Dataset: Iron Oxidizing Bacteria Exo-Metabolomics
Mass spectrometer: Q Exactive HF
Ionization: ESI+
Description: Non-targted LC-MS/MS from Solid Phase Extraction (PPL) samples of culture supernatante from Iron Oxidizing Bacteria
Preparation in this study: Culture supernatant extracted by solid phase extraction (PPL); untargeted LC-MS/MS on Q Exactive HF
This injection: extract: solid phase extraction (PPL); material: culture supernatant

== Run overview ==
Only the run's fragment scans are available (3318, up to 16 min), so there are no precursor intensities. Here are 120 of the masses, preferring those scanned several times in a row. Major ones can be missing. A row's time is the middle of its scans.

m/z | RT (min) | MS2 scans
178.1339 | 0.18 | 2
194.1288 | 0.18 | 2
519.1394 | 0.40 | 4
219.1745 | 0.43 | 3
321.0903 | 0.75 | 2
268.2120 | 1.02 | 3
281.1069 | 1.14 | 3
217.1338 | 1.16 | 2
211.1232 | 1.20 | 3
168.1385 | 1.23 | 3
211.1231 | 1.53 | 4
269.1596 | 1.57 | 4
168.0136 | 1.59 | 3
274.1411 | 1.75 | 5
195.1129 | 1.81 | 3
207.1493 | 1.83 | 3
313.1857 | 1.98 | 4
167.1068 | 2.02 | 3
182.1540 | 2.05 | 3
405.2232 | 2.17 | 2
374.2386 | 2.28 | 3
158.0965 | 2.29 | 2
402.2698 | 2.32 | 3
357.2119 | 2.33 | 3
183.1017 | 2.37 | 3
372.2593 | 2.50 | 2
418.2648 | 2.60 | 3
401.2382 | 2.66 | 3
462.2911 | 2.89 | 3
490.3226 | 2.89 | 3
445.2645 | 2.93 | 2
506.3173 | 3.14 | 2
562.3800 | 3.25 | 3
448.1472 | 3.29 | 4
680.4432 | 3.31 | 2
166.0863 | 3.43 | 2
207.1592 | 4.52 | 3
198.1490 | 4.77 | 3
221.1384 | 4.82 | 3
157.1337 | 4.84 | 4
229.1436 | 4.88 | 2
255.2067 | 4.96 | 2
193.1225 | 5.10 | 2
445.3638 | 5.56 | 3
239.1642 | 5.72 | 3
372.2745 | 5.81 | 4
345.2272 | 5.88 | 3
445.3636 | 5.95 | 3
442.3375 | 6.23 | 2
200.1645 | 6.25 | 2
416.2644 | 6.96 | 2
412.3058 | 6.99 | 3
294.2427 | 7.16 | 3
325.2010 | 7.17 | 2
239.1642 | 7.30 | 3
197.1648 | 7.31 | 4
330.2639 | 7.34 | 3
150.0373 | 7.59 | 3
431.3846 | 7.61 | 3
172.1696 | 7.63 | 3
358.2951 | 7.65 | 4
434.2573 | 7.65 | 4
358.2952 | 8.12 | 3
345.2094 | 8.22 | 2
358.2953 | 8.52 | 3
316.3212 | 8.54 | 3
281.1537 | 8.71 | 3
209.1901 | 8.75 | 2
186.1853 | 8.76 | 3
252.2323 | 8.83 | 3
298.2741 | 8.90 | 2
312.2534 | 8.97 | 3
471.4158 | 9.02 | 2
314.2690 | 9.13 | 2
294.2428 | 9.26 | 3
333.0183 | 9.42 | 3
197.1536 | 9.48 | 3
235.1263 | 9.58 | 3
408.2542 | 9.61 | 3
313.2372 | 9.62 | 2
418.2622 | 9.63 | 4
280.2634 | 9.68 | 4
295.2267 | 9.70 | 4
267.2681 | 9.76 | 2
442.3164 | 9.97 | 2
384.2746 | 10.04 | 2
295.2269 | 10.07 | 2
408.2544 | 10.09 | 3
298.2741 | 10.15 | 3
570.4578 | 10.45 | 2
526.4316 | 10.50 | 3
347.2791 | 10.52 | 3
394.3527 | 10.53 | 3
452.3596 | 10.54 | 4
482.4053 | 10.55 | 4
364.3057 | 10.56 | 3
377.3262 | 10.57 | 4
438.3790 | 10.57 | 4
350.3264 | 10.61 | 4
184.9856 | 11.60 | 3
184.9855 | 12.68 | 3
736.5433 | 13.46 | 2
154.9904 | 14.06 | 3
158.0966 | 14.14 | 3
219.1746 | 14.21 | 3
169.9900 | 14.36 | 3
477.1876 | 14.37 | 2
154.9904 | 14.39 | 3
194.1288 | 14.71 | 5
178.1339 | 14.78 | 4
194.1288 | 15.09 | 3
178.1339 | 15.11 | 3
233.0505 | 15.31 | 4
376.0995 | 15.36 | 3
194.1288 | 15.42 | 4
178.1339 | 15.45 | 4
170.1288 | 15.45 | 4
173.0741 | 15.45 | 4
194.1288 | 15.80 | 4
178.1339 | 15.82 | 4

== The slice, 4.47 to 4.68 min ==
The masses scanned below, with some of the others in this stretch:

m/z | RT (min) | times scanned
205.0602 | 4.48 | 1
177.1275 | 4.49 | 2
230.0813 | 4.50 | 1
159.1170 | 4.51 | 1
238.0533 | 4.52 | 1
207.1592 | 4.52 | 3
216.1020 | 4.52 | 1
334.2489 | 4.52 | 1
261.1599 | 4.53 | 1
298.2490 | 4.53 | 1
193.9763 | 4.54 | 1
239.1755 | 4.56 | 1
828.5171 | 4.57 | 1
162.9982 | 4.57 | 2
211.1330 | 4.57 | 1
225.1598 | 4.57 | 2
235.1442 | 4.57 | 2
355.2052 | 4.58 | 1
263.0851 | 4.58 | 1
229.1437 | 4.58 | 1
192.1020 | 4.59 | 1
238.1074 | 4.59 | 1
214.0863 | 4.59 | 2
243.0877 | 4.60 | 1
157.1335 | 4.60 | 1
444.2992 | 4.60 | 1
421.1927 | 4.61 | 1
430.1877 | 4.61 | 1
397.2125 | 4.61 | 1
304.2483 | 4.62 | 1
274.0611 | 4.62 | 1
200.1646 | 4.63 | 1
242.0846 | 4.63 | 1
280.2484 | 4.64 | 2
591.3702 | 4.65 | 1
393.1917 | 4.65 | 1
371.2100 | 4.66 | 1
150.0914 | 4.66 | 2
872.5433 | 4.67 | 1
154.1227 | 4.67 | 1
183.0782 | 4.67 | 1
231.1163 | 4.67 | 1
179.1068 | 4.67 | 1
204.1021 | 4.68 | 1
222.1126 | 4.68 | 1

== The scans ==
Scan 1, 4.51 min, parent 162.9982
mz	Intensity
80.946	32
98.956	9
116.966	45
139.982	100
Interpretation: Likely inorganic or metal-containing ion. Estimated probability 0.80.

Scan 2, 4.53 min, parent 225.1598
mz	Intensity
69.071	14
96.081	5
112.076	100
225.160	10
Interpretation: Ion formula C12H21N2O2+; adduct and structure open. Estimated probability 0.99.
Fragment ions:
69.071: C5H9+
96.081: C6H10N+
112.076: C6H10NO+
225.160: C12H21N2O2+ (precursor)

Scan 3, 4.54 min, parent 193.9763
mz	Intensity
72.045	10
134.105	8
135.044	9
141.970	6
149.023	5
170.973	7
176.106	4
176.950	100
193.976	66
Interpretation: Precursor loses NH3 to 176.950.

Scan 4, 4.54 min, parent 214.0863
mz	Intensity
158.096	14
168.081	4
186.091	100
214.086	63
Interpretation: Ion formula C13H12NO2+; adduct and structure open. Estimated probability 1.00.
Fragment ions:
158.096: C11H12N+ loss of C2O2
168.081: C12H10N+ loss of CH2O2
186.091: C12H12NO+ loss of CO
214.086: C13H12NO2+ (precursor)

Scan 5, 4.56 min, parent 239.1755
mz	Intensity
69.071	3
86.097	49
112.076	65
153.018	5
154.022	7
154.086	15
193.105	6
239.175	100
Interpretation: Likely formula C13H22N2O2 ([M+H]+, ion C13H23N2O2+). Estimated probability 0.96.
Fragment ions:
69.071: C5H9+
86.097: C5H12N+
112.076: C6H10NO+
154.086: C8H12NO2+ loss of C5H11N
239.175: C13H23N2O2+ (precursor)
Structure candidates for C13H22N2O2 [M+H]+, most likely first:
1,3-di(piperidin-1-yl)propane-1,3-dione, O=C(CC(=O)N1CCCCC1)N1CCCCC1 0.51
none of these 0.49

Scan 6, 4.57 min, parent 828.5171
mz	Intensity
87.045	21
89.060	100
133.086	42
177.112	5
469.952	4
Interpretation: Tentatively OCCOCCOCCOCCOCCOCCOCCOCCOCCOCCOCCOCCOCCOCCOCCOCCOCCOCCO (C36H74O19, [M+NH4]+). Estimated probability 0.69. Likely class: Organooxygen compounds.
Fragment ions:
87.045: C4H7O2+
89.060: C4H9O2+
133.086: C6H13O3+
177.112: C8H17O4+
Structure candidates for C36H74O19 [M+NH4]+, most likely first:
OCCOCCOCCOCCOCCOCCOCCOCCOCCOCCOCCOCCOCCOCCOCCOCCOCCOCCO 0.69
none of these 0.31

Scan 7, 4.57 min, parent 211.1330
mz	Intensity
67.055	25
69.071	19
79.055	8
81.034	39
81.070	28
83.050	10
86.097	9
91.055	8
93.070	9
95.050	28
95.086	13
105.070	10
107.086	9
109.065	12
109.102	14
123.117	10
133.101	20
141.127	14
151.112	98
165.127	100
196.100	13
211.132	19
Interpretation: Ion formula C12H19O3+; adduct and structure open. Estimated probability 1.00.
Fragment ions:
67.055: C5H7+
69.071: C5H9+
79.055: C6H7+
81.034: C5H5O+
81.070: C6H9+
83.050: C5H7O+
91.055: C7H7+
93.070: C7H9+
95.050: C6H7O+
95.086: C7H11+
105.070: C8H9+
107.086: C8H11+
109.065: C7H9O+
109.102: C8H13+
123.117: C9H15+ loss of C3H4O3
133.101: C10H13+ loss of C2H6O3
141.127: C9H17O+ loss of C3H2O2
151.112: C10H15O+ loss of C2H4O2
165.127: C11H17O+ loss of CH2O2
211.132: C12H19O3+ (precursor)

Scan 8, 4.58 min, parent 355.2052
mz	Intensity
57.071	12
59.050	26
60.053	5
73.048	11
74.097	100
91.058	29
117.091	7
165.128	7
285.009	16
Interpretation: Candidate ion formulas, none certain: C18H31N2O3S+ 0.78. Top candidate: [M+H]+ of C18H30N2O3S. If C18H31N2O3S+: fragment formulas: 165.128 C11H17O+, 117.091 C6H13O2+, 91.058 C4H11S+, 74.097 C4H12N+, 59.050 C3H7O+, 57.071 C4H9+.

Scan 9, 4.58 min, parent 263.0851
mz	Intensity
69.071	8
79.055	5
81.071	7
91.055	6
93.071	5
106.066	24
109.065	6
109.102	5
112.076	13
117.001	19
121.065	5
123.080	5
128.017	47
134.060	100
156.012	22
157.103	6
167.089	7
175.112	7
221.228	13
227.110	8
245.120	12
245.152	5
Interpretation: Best ion formula, uncertain: C13H15N2O2S+. Estimated probability 0.62.
Fragment ions:
69.071: C5H9+
79.055: C6H7+
81.071: C6H9+
91.055: C7H7+
93.071: C7H9+
106.066: C7H8N+
109.065: C7H9O+
112.076: C6H10NO+
117.001: C4H5O2S+
121.065: C8H9O+
123.080: C8H11O+
128.017: C5H6NOS+
134.060: C8H8NO+
156.012: C6H6NO2S+
157.103: C12H13+
167.089: C10H15S+ loss of C3N2O2
175.112: C12H15O+ loss of CN2OS

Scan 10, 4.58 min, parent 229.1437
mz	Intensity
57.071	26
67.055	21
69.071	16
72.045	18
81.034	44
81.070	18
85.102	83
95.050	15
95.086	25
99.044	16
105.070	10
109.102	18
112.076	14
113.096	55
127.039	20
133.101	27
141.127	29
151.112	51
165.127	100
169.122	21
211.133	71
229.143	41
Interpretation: Likely formula C12H20O4 ([M+H]+, ion C12H21O4+). Estimated probability 0.85.
Fragment ions:
57.071: C4H9+
67.055: C5H7+
69.071: C5H9+
81.034: C5H5O+
81.070: C6H9+
85.102: C6H13+
95.050: C6H7O+
95.086: C7H11+
99.044: C5H7O2+
105.070: C8H9+
109.102: C8H13+
113.096: C7H13O+
127.039: C6H7O3+
133.101: C10H13+
141.127: C9H17O+ loss of C3H4O3
151.112: C10H15O+ loss of C2H6O3
165.127: C11H17O+ loss of CH2O2 + H2O
169.122: C10H17O2+ loss of C2H4O2
211.133: C12H19O3+ loss of H2O
229.143: C12H21O4+ (precursor)

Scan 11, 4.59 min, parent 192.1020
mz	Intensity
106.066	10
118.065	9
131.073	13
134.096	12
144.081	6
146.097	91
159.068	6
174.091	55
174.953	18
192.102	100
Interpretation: Ion formula C11H14NO2+; adduct and structure open. Estimated probability 1.00.
Fragment ions:
106.066: C7H8N+ loss of C4H6O2
118.065: C8H8N+ loss of C3H6O2
131.073: C9H9N+•
134.096: C9H12N+ loss of C2H2O2
144.081: C10H10N+ loss of CH4O2
146.097: C10H12N+ loss of CH2O2
174.091: C11H12NO+ loss of H2O
192.102: C11H14NO2+ (precursor)

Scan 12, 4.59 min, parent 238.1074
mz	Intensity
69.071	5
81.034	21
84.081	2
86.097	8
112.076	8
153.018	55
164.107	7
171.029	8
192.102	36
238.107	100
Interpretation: Likely formula C12H15NO4 ([M+H]+, ion C12H16NO4+). Estimated probability 0.85.
Fragment ions:
69.071: C5H9+
81.034: C5H5O+
84.081: C5H10N+
86.097: C5H12N+
112.076: C6H10NO+
153.018: C7H5O4+ loss of C5H11N
164.107: C10H14NO+ loss of C2H2O3
192.102: C11H14NO2+ loss of CH2O2
238.107: C12H16NO4+ (precursor)
Structure candidates for C12H15NO4 [M+H]+, most likely first:
2-[5-(piperidine-1-carbonyl)furan-2-yl]acetic acid, O=C(O)Cc1ccc(C(=O)N2CCCCC2)o1 0.24
none of these 0.76

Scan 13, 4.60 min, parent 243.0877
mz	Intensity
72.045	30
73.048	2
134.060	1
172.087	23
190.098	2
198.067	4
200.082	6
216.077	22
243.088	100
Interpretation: Likely lumichrome, Cc1cc2nc3[nH]c(=O)[nH]c(=O)c3nc2cc1C (C12H10N4O2, [M+H]+). Estimated probability 0.90. Likely class: Pteridines and derivatives.
Fragment ions:
72.045: C3H6NO+
134.060: C8H8NO+
172.087: C10H10N3+ loss of C2HNO2
198.067: C11H8N3O+ loss of CH3NO
200.082: C11H10N3O+ loss of HNCO
216.077: C11H10N3O2+ loss of HCN
243.088: C12H11N4O2+ (precursor)
Structure candidates for C12H10N4O2 [M+H]+, most likely first:
lumichrome, Cc1cc2nc3[nH]c(=O)[nH]c(=O)c3nc2cc1C 0.90
none of these 0.10

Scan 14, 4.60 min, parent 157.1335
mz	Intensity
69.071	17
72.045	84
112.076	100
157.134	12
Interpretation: Likely formula C8H16N2O ([M+H]+, ion C8H17N2O+). Estimated probability 0.96.
Fragment ions:
69.071: C5H9+ loss of C3H8N2O
72.045: C3H6NO+ loss of C5H11N
112.076: C6H10NO+ loss of C2H7N
157.134: C8H17N2O+ (precursor)
Structure candidates for C8H16N2O [M+H]+, most likely first:
N,N-dimethylpiperidine-1-carboxamide, CN(C)C(=O)N1CCCCC1 0.43
none of these 0.57

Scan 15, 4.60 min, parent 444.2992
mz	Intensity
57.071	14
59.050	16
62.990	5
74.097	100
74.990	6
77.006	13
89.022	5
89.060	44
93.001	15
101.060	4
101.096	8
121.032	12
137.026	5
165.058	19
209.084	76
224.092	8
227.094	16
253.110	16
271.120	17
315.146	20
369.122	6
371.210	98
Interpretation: Small ions: 101.096 C6H13O+, 89.060 C4H9O2+, 74.097 C4H12N+, 59.050 C3H7O+, 57.071 C4H9+. Often a marker: 89.060 (polyethylene glycol unit); isomers are possible.

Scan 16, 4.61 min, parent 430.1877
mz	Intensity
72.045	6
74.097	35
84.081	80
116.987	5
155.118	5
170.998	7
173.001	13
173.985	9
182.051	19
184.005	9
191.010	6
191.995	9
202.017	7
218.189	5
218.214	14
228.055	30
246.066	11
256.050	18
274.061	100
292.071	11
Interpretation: Small ions: 155.118 C8H15N2O+, 84.081 C5H10N+, 74.097 C4H12N+, 72.045 C3H6NO+. Often a marker: 84.081 (lysine or pipecolate immonium); isomers are possible.

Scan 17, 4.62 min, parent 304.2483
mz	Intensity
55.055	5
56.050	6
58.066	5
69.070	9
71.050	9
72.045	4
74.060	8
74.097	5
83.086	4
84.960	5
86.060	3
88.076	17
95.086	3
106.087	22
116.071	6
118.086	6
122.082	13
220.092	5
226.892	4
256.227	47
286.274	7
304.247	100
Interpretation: Ion formula C16H34NO4+; adduct and structure open. Estimated probability 0.96.
Fragment ions:
55.055: C4H7+
56.050: C3H6N+
58.066: C3H8N+
69.070: C5H9+
71.050: C4H7O+
72.045: C3H6NO+
74.060: C3H8NO+
74.097: C4H12N+
83.086: C6H11+
86.060: C4H8NO+
88.076: C4H10NO+
95.086: C7H11+
106.087: C4H12NO2+
116.071: C5H10NO2+
118.086: C5H12NO2+
122.082: C4H12NO3+
256.227: C15H30NO2+ loss of CH4O2
304.247: C16H34NO4+ (precursor)

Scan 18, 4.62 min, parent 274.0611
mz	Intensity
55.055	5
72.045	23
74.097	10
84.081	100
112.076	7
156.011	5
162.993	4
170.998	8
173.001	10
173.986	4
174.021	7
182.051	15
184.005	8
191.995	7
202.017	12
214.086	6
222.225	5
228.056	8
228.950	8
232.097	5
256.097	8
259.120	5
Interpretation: Small ions: 84.081 C5H10N+, 74.097 C4H12N+, 72.045 C3H6NO+. Often a marker: 84.081 (lysine or pipecolate immonium); isomers are possible.

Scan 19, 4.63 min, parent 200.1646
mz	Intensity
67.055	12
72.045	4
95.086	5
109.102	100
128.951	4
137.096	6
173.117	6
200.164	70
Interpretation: Ion formula C11H22NO2+; adduct and structure open. Estimated probability 0.99.
Fragment ions:
67.055: C5H7+
72.045: C3H6NO+
95.086: C7H11+
109.102: C8H13+ loss of C3H9NO2
137.096: C9H13O+
200.164: C11H22NO2+ (precursor)

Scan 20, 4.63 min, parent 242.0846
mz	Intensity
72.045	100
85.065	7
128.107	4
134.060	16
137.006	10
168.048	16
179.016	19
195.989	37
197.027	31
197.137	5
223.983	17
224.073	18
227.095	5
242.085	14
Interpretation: Best ion formula, uncertain: C11H16NO3S+. Estimated probability 0.56.
Fragment ions:
72.045: C3H6NO+
85.065: C5H9O+
128.107: C7H14NO+
134.060: C8H8NO+
137.006: C7H5OS+
168.048: C8H10NOS+ loss of C3H6O2
179.016: C9H7O2S+
197.027: C9H9O3S+ loss of C2H7N
242.085: C11H16NO3S+ (precursor)

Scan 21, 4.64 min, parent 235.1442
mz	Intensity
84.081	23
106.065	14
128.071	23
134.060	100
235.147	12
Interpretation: Likely formula C13H18N2O2 ([M+H]+, ion C13H19N2O2+). Estimated probability 0.98. Likely class: Benzene and substituted derivatives.
Fragment ions:
84.081: C5H10N+
106.065: C7H8N+
128.071: C6H10NO2+
134.060: C8H8NO+
235.147: C13H19N2O2+ (precursor)
Structure candidates for C13H18N2O2 [M+H]+, most likely first:
CN(C(=O)N1CCC(O)CC1)c1ccccc1 (in silico) 0.14
none of these 0.86

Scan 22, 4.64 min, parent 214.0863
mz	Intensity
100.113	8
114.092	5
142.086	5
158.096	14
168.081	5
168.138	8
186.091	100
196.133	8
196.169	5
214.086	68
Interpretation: Ion formula C13H12NO2+; adduct and structure open. Estimated probability 1.00.
Fragment ions:
158.096: C11H12N+ loss of C2O2
168.081: C12H10N+ loss of CH2O2
186.091: C12H12NO+ loss of CO
214.086: C13H12NO2+ (precursor)

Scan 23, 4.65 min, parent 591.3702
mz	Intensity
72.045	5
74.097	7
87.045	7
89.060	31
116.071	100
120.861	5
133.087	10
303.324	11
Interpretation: Best ion formula, uncertain: C25H55N2O13+. Estimated probability 0.55.
Fragment ions:
72.045: C3H6NO+
74.097: C4H12N+
87.045: C4H7O2+
89.060: C4H9O2+
116.071: C5H10NO2+
133.087: C6H13O3+
Structure candidates for C25H51NO13 [M+NH4]+, most likely first:
NC(=O)CCOCCOCCOCCOCCOCCOCCOCCOCCOCCOCCOCCO 0.39
none of these 0.61

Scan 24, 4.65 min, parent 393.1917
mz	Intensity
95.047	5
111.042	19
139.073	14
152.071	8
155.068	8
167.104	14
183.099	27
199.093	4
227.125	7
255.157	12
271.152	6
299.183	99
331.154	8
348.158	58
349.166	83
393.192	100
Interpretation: Likely formula C16H34O7S ([M+Na]+, ion C16H34NaO7S+). Another ion of the same compound would help confirm this. Estimated probability 0.84.
Fragment ions:
95.047: C4H8NaO+
111.042: C4H8NaO2+
139.073: C6H12NaO2+
155.068: C6H12NaO3+
167.104: C8H16NaO2+
183.099: C8H16NaO3+
227.125: C10H20NaO4+
255.157: C12H24NaO4+
271.152: C12H24NaO5+
299.183: C14H28NaO5+ loss of C2H6O2S
349.166: C14H30NaO6S+ loss of C2H4O
393.192: C16H34NaO7S+ (precursor)

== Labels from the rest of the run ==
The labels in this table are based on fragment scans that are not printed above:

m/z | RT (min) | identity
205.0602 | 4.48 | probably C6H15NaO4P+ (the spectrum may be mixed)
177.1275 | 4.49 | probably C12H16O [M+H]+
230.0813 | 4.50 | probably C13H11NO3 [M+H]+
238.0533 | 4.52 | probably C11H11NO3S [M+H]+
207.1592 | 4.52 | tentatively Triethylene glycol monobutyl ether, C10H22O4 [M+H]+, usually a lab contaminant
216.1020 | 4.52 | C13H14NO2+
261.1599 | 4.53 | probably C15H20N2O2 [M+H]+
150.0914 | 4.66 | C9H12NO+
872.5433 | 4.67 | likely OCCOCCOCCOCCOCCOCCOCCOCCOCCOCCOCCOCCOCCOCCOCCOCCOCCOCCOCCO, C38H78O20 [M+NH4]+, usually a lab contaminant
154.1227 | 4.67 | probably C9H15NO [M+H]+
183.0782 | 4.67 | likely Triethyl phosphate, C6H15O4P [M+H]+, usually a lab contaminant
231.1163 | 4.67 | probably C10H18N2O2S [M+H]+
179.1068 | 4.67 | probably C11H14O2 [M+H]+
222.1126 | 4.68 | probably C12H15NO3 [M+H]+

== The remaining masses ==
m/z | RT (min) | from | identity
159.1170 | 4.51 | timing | probably [M+H-H2O]+ of the molecule that gives 177.1275 (C12H16O)
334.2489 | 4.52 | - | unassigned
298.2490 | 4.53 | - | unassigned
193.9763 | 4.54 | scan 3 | unassigned
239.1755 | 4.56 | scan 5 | probably C13H22N2O2 [M+H]+
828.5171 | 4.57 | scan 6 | tentatively OCCOCCOCCOCCOCCOCCOCCOCCOCCOCCOCCOCCOCCOCCOCCOCCOCCOCCO, C36H74O19 [M+NH4]+, usually a lab contaminant
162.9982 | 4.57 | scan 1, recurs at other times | probably an inorganic or metal-containing ion (perhaps background, or a peak's tail)
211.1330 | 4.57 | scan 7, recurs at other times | C12H19O3+ (perhaps background, or a peak's tail)
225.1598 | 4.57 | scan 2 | C12H21N2O2+
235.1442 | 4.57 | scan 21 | probably C13H18N2O2 [M+H]+
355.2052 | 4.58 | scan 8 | unassigned
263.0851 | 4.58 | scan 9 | tentatively C13H15N2O2S+
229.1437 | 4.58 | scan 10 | probably C12H20O4 [M+H]+
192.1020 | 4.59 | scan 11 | C11H14NO2+
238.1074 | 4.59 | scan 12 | probably C12H15NO4 [M+H]+
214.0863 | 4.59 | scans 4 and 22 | C13H12NO2+
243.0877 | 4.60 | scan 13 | likely lumichrome, C12H10N4O2 [M+H]+
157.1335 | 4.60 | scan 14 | probably C8H16N2O [M+H]+
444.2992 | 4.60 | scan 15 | unassigned
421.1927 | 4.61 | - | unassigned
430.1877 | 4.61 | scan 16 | unassigned
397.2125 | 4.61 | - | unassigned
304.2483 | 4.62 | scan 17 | C16H34NO4+
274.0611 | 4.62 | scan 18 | unassigned
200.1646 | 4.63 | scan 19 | C11H22NO2+
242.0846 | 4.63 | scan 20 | tentatively C11H16NO3S+
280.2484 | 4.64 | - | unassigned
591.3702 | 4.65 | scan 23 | tentatively C25H55N2O13+
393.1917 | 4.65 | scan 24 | probably C16H34O7S [M+Na]+
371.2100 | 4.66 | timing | probably [M+H]+ of the molecule that gives 393.1917 (C16H34O7S)
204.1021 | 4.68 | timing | probably [M+H-H2O]+ of the molecule that gives 222.1126 (C12H15NO3)

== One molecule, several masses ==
- At 4.49 min, 2 masses probably come from one molecule, C12H16O: 177.1275 [M+H]+ and 159.1170 [M+H-H2O]+.
- At 4.65 min, 2 masses probably come from one molecule, C16H34O7S: 393.1917 [M+Na]+ and 371.2100 [M+H]+.
- At 4.68 min, 2 masses probably come from one molecule, C12H15NO3: 222.1126 [M+H]+ and 204.1021 [M+H-H2O]+.